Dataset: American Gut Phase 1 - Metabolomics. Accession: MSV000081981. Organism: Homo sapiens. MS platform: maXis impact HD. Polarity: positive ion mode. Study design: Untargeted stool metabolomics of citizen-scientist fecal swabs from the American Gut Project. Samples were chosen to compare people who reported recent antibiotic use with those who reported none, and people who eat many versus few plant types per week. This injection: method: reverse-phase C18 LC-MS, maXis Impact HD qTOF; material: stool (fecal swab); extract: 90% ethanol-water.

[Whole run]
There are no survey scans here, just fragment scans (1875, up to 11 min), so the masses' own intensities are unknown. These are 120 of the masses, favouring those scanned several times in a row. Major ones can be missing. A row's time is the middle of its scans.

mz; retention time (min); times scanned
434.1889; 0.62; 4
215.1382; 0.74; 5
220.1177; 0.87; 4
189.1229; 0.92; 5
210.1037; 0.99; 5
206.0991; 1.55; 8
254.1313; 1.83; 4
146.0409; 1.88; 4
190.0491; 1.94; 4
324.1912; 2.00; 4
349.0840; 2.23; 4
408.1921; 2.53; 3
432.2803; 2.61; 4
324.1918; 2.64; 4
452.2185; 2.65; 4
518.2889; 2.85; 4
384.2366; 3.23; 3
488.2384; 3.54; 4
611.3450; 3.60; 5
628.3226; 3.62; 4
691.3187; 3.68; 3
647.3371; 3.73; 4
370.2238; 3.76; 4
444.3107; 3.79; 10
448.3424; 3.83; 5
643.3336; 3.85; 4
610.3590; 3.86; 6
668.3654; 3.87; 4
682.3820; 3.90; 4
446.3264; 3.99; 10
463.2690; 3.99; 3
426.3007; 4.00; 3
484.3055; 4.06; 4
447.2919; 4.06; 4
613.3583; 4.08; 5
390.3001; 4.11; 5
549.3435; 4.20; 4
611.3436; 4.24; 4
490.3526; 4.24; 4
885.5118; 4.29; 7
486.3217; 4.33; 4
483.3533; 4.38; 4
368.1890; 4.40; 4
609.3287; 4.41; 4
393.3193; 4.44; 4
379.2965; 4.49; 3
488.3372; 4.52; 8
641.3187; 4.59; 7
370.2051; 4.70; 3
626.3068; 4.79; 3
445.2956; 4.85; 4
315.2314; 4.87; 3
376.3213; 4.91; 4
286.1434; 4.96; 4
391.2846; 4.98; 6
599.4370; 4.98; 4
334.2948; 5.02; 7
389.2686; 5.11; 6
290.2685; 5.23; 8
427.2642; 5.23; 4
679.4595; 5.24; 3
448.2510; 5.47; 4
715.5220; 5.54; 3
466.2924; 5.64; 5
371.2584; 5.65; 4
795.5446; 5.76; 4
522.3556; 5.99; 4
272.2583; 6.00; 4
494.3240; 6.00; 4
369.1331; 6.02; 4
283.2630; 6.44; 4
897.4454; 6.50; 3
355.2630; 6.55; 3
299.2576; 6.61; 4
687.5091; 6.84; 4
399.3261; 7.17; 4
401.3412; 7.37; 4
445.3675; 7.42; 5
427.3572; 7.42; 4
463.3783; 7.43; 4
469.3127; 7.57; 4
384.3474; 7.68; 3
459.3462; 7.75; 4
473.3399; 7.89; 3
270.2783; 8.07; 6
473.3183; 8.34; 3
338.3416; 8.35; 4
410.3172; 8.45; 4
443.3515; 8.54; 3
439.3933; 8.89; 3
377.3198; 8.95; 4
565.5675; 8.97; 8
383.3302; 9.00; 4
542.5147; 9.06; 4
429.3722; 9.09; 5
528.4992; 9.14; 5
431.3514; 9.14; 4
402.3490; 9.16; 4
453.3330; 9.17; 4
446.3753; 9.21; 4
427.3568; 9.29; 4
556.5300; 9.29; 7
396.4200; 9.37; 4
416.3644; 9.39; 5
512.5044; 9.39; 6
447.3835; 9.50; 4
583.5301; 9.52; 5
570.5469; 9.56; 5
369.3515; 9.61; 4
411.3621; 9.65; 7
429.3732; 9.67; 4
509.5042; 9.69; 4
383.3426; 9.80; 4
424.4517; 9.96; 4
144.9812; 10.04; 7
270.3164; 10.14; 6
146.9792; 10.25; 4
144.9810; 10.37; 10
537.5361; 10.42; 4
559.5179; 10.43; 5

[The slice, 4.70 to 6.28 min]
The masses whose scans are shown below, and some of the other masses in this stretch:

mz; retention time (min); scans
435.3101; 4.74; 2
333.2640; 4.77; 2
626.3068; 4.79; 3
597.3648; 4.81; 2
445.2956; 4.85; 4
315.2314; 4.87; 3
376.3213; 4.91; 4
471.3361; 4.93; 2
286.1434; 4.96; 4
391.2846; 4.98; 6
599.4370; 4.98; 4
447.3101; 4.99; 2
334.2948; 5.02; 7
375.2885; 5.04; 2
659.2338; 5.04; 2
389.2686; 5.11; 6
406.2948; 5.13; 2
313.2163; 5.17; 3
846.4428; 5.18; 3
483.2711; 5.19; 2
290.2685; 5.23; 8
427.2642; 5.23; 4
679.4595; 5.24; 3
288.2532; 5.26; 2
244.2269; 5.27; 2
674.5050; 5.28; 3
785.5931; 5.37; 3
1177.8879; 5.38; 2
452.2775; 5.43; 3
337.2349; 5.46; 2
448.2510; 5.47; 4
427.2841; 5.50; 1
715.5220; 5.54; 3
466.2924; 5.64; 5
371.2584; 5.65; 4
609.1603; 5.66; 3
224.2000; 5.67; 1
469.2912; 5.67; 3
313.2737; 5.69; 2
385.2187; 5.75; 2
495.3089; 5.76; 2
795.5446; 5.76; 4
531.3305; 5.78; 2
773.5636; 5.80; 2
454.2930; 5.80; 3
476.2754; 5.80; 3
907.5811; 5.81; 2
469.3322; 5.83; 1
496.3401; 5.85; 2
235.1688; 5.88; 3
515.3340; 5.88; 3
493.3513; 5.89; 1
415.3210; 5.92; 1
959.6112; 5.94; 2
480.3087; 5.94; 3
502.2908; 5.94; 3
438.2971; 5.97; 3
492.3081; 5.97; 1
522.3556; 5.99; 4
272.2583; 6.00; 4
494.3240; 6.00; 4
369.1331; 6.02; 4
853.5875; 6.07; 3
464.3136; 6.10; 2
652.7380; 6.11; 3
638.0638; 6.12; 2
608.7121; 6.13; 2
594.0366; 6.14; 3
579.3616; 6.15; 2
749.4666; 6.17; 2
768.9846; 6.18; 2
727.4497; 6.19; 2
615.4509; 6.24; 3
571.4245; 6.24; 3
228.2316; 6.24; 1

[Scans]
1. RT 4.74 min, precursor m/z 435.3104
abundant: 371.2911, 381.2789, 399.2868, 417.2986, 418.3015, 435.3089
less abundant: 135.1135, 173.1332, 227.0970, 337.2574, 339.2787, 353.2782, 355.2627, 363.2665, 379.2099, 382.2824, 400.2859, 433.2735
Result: The ion is C26H43O5+.
Fragment ions:
- 435.3089 precursor
- 417.2986 C26H41O4+ (H2O lost)
- 399.2868 C26H39O3+ (2 H2O lost)
- 371.2911 C25H39O2+ (CH2O2 + H2O lost)
- 363.2665 C26H35O+
- 355.2627 C24H35O2+

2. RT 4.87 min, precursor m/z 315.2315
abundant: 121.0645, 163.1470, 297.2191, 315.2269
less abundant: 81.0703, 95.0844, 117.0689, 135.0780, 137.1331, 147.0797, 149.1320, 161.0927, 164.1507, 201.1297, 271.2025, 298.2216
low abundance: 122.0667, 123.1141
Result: C21H31O2+; most likely C21H30O2 as [M+H]+. No structure assigned.
Fragment ions:
- 315.2269 precursor
- 297.2191 C21H29O+ (H2O lost)
- 163.1470 C12H19+
- 149.1320 C11H17+
- 147.0797 C10H11O+
- 121.0645 C8H9O+
- 117.0689 C9H9+
- 95.0844 C7H11+
- 81.0703 C6H9+
Structure candidates for C21H30O2 [M+H]+, most likely first:
- CC(O)C1CCC2C3CCC4=CC(=O)C=CC4(C)C3CCC12C (in silico), p=11%
- CCC1(O)CCC2C3CCC4=CC(=O)C=CC4(C)C3CCC21C, p=6%
- something else, p=83%

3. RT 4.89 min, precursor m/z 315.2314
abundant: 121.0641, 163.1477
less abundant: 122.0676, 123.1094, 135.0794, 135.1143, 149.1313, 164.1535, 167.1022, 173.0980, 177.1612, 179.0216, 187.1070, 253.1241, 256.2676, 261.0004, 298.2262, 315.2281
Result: C21H31O2+; most likely C21H30O2 as [M+H]+. No structure assigned.
Fragment ions:
- 315.2281 precursor
- 163.1477 C12H19+
- 149.1313 C11H17+
- 135.0794 C9H11O+
- 121.0641 C8H9O+
Structure candidates for C21H30O2 [M+H]+, most likely first:
- CCC1(O)CCC2C3CCC4=CC(=O)C=CC4(C)C3CCC21C, p=21%
- 17beta-Hydroxy-7alpha,17-dimethylandrosta-1,4-dien-3-one, CC1CC2=CC(=O)C=CC2(C)C2CCC3(C)C(CCC3(C)O)C12, p=8%
- 3-Methoxy-19-nor-17alpha-pregna-1,3,5(10)-trien-17beta-ol, CCC1(O)CCC2C3CCc4cc(OC)ccc4C3CCC21C, p=5%
- CC(O)C1CCC2C3CCC4=CC(=O)C=CC4(C)C3CCC12C (in silico), p=3%
- something else, p=63%

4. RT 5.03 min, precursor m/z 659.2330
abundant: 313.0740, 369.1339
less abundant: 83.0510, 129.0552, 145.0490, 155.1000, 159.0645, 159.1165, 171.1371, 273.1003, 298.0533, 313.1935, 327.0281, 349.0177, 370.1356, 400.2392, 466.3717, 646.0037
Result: The ion is C33H39O14+.

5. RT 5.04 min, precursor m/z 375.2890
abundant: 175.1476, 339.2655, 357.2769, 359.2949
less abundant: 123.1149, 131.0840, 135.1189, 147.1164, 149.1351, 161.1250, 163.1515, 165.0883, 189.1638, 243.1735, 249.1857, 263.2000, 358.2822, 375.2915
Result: The ion is C24H39O3+. Class: Steroids and steroid derivatives.
Fragment ions:
- 375.2915 precursor
- 357.2769 C24H37O2+ (H2O lost)
- 339.2655 C24H35O+ (2 H2O lost)
- 263.2000 C17H27O2+
- 243.1735 C17H23O+
- 189.1638 C14H21+
- 175.1476 C13H19+
- 147.1164 C11H15+
- 131.0840 C10H11+

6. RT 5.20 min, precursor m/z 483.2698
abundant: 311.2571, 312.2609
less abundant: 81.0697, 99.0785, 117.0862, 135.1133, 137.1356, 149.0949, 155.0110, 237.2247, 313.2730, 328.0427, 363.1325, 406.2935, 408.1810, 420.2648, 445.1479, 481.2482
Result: Fragments with one fitting formula: 81.0697 C6H9+.

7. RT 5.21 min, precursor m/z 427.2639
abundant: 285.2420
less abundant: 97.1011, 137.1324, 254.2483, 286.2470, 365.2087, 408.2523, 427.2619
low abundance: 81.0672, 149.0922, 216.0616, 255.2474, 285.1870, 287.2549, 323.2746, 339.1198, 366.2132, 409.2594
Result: Fragments with one fitting formula: 137.1324 C10H17+, 97.1011 C7H13+.

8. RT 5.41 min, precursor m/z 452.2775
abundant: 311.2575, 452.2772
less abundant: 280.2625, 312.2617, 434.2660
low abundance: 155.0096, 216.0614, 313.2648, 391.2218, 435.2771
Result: [M+H]+ of LPE 16:1, C21H42NO7P (rule-based lipid annotation).
Fragment ions:
- 452.2772 precursor
- 434.2660 C21H41NO6P+ (H2O lost)
- 391.2218 C19H36O6P+ (C2H7NO lost)
- 311.2575 C19H35O3+
- 280.2625 C18H34NO+
- 216.0614 C5H15NO6P+

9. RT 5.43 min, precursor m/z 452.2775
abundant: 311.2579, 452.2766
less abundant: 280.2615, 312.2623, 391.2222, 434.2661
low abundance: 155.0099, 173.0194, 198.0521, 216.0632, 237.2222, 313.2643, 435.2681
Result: Fragments are those of a lysophosphatidylethanolamine. Mass fits LPE 16:1, C21H42NO7P, as [M+H]+.
Fragment ions:
- 452.2766 precursor
- 434.2661 C21H41NO6P+ (H2O lost)
- 391.2222 C19H36O6P+ (C2H7NO lost)
- 311.2579 C19H35O3+
- 280.2615 C18H34NO+

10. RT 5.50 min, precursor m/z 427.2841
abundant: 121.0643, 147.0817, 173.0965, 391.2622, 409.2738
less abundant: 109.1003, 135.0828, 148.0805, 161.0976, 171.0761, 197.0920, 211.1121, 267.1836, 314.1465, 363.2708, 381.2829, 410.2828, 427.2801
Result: The ion is C27H39O4+.

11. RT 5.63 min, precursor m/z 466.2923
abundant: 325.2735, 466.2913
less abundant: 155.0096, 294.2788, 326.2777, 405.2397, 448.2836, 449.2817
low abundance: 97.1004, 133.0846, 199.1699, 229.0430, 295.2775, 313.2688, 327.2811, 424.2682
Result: [M+H]+ of LPE 17:1, C22H44NO7P (rule-based lipid annotation). Double-bond position and branching are not determined.
Fragment ions:
- 466.2913 precursor
- 405.2397 C20H38O6P+ (C2H7NO lost)
- 325.2735 C20H37O3+
- 294.2788 C19H36NO+
- 155.0096 C3H8O5P+

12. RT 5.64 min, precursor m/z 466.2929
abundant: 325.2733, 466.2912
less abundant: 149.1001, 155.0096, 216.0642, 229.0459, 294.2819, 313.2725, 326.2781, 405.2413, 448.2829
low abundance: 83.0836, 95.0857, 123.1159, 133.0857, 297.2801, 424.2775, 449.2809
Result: LPE 17:1, C22H44NO7P, [M+H]+; lysophosphatidylethanolamine by its class-specific fragments.
Fragment ions:
- 466.2912 precursor
- 325.2733 C20H37O3+
- 313.2725 C19H37O3+
- 229.0459 C6H14O7P+
- 155.0096 C3H8O5P+
- 133.0857 C6H13O3+

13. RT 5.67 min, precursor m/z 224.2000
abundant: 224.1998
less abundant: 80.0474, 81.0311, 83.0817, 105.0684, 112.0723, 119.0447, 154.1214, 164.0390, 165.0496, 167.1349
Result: Tentative composition C14H26NO+. This scan alone may not settle the call.

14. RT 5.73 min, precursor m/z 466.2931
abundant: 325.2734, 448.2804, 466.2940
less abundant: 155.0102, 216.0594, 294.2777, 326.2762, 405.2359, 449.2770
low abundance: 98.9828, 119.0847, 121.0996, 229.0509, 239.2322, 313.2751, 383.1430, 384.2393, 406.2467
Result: Fragments are those of a lysophosphatidylethanolamine. Mass fits LPE 17:1, C22H44NO7P, as [M+H]+.
Fragment ions:
- 466.2940 precursor
- 448.2804 C22H43NO6P+ (H2O lost)
- 325.2734 C20H37O3+
- 294.2777 C19H36NO+
- 155.0102 C3H8O5P+
- 98.9828 H4O4P+

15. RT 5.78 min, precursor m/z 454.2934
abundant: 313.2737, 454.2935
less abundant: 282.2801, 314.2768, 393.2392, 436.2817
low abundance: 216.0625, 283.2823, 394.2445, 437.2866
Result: Lipid: LPE 16:0 (C21H44NO7P, [M+H]+).
Fragment ions:
- 454.2935 precursor
- 436.2817 C21H43NO6P+ (H2O lost)
- 393.2392 C19H38O6P+ (C2H7NO lost)
- 313.2737 C19H37O3+
- 216.0625 C5H15NO6P+

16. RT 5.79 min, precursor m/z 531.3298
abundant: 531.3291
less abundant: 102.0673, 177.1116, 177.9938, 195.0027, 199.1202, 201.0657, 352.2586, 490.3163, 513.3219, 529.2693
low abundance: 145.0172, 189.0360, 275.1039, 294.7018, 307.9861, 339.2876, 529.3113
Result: Tentative composition C31H47O7+. This scan alone may not settle the call.

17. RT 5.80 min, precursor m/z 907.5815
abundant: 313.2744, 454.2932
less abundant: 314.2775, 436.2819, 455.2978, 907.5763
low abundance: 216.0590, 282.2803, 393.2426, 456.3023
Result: Comes out with scan 15, and the two masses fit one molecule, C21H44NO7P, as [M+H]+ there and [2M+H]+ here. The ion is then C42H89N2O14P2+.
Fragment ions:
- 907.5763 precursor
- 454.2932 C28H40NO4+

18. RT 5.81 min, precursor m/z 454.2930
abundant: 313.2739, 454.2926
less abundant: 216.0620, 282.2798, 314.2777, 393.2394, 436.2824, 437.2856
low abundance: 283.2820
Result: Level 3: LPE 16:0 | C21H44NO7P | [M+H]+.
Fragment ions:
- 454.2926 precursor
- 393.2394 C19H38O6P+ (C2H7NO lost)
- 216.0620 C5H15NO6P+

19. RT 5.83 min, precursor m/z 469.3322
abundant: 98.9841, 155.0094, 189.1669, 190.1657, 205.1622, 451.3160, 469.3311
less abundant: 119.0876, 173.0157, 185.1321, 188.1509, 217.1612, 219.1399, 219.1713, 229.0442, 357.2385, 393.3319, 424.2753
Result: Tentative composition C30H45O4+. This scan alone may not settle the call. Some main peaks are unassigned, so the spectrum may be mixed.

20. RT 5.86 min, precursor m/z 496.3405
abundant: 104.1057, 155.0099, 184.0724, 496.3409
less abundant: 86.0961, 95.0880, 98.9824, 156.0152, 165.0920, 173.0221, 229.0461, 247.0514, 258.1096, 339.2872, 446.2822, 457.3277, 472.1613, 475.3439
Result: [M+H]+ of LPC 16:0, C24H50NO7P (rule-based lipid annotation).
Fragment ions:
- 496.3409 precursor
- 457.3277 C22H50O7P+ (C2HN lost)
- 339.2872 C21H39O3+
- 258.1096 C8H21NO6P+
- 229.0461 C6H14O7P+
- 184.0724 C5H15NO4P+
- 155.0099 C3H8O5P+
- 104.1057 C5H14NO+
- 86.0961 C5H12N+

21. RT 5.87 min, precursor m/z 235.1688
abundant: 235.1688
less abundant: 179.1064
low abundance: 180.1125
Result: 3,5-Ditert-butyl-4-hydroxybenzaldehyde, CC(C)(C)c1cc(C=O)cc(C(C)(C)C)c1O; C15H22O2, [M+H]+. No standard was run.
Fragment ions:
- 235.1688 precursor
- 179.1064 C11H15O2+ (C4H8 lost)
Structure candidates for C15H22O2 [M+H]+, most likely first:
- 3,5-Ditert-butyl-4-hydroxybenzaldehyde, CC(C)(C)c1cc(C=O)cc(C(C)(C)C)c1O, p=91%
- 3,5-Di-tert-butylsalicylaldehyde, CC(C)(C)c1cc(C=O)c(O)c(C(C)(C)C)c1, p=5%
- something else, p=4%

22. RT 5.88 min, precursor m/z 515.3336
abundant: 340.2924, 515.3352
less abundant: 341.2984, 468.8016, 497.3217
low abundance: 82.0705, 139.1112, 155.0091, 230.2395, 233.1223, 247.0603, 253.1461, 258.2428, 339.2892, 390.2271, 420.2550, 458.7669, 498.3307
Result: Mass differences fit H2O to 497.3217. Fragments with one fitting formula: 139.1112 C9H15O+.

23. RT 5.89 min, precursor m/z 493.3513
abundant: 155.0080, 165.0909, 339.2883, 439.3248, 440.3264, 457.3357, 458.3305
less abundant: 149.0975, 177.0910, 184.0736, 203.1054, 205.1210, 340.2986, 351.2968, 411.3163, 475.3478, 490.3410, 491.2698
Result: Tentative composition C29H49O6+.

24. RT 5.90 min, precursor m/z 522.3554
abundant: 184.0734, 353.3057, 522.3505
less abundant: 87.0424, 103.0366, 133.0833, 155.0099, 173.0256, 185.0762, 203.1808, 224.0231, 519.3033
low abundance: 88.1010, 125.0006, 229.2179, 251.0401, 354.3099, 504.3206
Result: Lipid: LPC 18:1 (C26H52NO7P, [M+H]+). The chain is known only by its carbons and double bonds.
Fragment ions:
- 522.3505 precursor
- 353.3057 C25H39N+•
- 184.0734 C5H15NO4P+
- 155.0099 C3H8O5P+

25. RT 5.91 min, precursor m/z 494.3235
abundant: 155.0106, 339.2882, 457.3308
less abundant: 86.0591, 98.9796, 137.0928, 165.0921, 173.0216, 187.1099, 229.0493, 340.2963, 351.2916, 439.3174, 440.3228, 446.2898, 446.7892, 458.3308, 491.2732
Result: C24H49NO7P+; most likely C24H45O7P as [M+NH4]+. No structure assigned.
Fragment ions:
- 439.3174 C22H48O6P+ (C2HNO lost)
- 339.2882 C21H39O3+
- 187.1099 C13H15O+
- 155.0106 C3H8O5P+

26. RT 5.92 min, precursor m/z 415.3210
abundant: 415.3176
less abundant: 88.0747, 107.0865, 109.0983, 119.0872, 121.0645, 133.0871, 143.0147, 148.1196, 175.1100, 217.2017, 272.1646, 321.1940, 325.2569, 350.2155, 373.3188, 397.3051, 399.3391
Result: Tentative composition C27H43O3+.

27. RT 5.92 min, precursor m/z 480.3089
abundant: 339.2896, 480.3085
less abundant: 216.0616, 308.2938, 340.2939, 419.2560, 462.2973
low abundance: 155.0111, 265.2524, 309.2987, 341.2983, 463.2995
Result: LPE 18:1, C23H46NO7P, [M+H]+; lysophosphatidylethanolamine by its class-specific fragments. The chain is known only by its carbons and double bonds.
Fragment ions:
- 480.3085 precursor
- 462.2973 C23H45NO6P+ (H2O lost)
- 308.2938 C20H38NO+
- 216.0616 C5H15NO6P+

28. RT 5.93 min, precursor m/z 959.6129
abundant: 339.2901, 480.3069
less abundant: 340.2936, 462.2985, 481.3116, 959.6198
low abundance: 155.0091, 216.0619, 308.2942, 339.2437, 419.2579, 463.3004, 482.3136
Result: Comes out with scan 27, and the two masses fit one molecule, C23H46NO7P, as [M+H]+ there and [2M+H]+ here. The ion is then C46H93N2O14P2+.
Fragment ions:
- 462.2985 C30H40NO3+
- 216.0619 C5H15NO6P+

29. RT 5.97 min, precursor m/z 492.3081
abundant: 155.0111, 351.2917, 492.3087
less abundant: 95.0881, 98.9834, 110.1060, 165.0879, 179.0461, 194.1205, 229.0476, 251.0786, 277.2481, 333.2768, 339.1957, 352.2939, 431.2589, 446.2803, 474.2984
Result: Tentative composition C24H47NO7P+.

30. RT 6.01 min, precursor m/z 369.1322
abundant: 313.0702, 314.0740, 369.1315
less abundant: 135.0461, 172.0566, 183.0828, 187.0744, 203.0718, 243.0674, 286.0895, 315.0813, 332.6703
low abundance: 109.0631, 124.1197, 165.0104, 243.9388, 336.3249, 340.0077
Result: C21H21O6+; most likely C21H20O6 as [M+H]+. No structure assigned. Class: Flavonoids.
Fragment ions:
- 369.1315 precursor
- 313.0702 C17H13O6+ (C4H8 lost)
- 187.0744 C12H11O2+

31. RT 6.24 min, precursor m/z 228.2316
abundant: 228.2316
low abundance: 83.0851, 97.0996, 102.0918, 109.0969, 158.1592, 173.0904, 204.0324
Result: Tentative composition C14H30NO+.

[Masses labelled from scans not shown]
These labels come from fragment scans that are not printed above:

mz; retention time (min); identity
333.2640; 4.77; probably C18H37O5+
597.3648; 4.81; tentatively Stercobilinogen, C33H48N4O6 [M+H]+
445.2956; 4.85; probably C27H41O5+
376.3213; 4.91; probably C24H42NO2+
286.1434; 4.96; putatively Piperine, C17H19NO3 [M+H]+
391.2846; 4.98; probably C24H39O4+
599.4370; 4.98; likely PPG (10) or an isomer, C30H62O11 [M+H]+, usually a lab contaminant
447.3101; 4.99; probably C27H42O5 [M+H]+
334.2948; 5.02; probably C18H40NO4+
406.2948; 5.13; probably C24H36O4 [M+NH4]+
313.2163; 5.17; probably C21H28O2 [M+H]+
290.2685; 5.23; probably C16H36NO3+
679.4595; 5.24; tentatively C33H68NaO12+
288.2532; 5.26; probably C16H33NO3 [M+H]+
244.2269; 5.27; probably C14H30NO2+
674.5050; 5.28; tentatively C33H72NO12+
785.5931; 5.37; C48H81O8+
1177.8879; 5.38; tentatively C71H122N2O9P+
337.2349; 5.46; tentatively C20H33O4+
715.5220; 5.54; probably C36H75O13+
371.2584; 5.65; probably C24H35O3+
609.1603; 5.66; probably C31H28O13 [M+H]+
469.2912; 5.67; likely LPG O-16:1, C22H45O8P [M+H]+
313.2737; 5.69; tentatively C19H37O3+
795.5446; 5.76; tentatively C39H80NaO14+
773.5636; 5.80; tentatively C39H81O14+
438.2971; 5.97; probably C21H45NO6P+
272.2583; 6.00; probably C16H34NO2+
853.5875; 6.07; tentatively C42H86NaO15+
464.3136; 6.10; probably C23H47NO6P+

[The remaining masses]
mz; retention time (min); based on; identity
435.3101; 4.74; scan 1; C26H43O5+
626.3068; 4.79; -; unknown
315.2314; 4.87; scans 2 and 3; probably C21H30O2 [M+H]+
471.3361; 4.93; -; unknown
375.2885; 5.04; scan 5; C24H39O3+
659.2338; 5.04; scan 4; probably C33H39O14+
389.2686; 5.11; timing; probably [M+H]+ of the molecule that gives 406.2948 (C24H36O4)
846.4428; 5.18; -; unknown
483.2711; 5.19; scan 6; unknown
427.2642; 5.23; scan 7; unknown
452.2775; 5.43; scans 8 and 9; LPE 16:1, C21H42NO7P [M+H]+
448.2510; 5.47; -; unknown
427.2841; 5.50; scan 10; probably C27H39O4+
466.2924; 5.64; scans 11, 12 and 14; LPE 17:1, C22H44NO7P [M+H]+
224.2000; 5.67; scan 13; tentatively C14H26NO+
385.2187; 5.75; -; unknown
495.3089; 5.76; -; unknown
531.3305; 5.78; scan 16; tentatively C31H47O7+
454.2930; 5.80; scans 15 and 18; LPE 16:0, C21H44NO7P [M+H]+
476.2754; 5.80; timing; probably [M+Na]+ of the molecule that gives 454.2930 (LPE 16:0)
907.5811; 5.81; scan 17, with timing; probably [2M+H]+ of the molecule that gives 454.2930 (LPE 16:0)
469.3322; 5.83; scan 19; tentatively C30H45O4+ (the spectrum may be mixed)
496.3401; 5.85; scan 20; LPC 16:0, C24H50NO7P [M+H]+
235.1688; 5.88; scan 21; 3,5-Ditert-butyl-4-hydroxybenzaldehyde, C15H22O2 [M+H]+, usually a lab contaminant
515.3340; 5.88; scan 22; unknown
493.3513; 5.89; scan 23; tentatively C29H49O6+
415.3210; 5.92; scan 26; tentatively C27H43O3+
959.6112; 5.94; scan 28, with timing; probably [2M+H]+ of the molecule that gives 480.3087 (LPE 18:1)
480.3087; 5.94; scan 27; LPE 18:1, C23H46NO7P [M+H]+
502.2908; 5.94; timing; probably [M+Na]+ of the molecule that gives 480.3087 (LPE 18:1)
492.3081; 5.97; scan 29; tentatively C24H47NO7P+
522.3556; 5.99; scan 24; LPC 18:1, C26H52NO7P [M+H]+
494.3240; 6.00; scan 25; probably C24H45O7P [M+NH4]+
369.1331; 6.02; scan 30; probably C21H20O6 [M+H]+
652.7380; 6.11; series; probably a PEG-type polymer or detergent, in a series with steps of C2H4O
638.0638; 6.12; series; probably a PEG-type polymer or detergent, in a series with steps of C2H4O
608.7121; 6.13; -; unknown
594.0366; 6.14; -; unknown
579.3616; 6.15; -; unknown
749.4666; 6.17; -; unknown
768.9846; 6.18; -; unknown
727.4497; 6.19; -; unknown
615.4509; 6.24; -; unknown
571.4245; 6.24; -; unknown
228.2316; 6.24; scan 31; tentatively C14H30NO+

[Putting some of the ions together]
- At 5.13 min, 2 masses probably come from one molecule, C24H36O4: 406.2948 [M+NH4]+ and 389.2686 [M+H]+.
- At 5.80 min, 3 masses probably come from one molecule, LPE 16:0 (C21H44NO7P): 454.2930 [M+H]+, 476.2754 [M+Na]+ and 907.5811 [2M+H]+.
- At 5.94 min, 3 masses probably come from one molecule, LPE 18:1 (C23H46NO7P): 480.3087 [M+H]+, 502.2908 [M+Na]+ and 959.6112 [2M+H]+.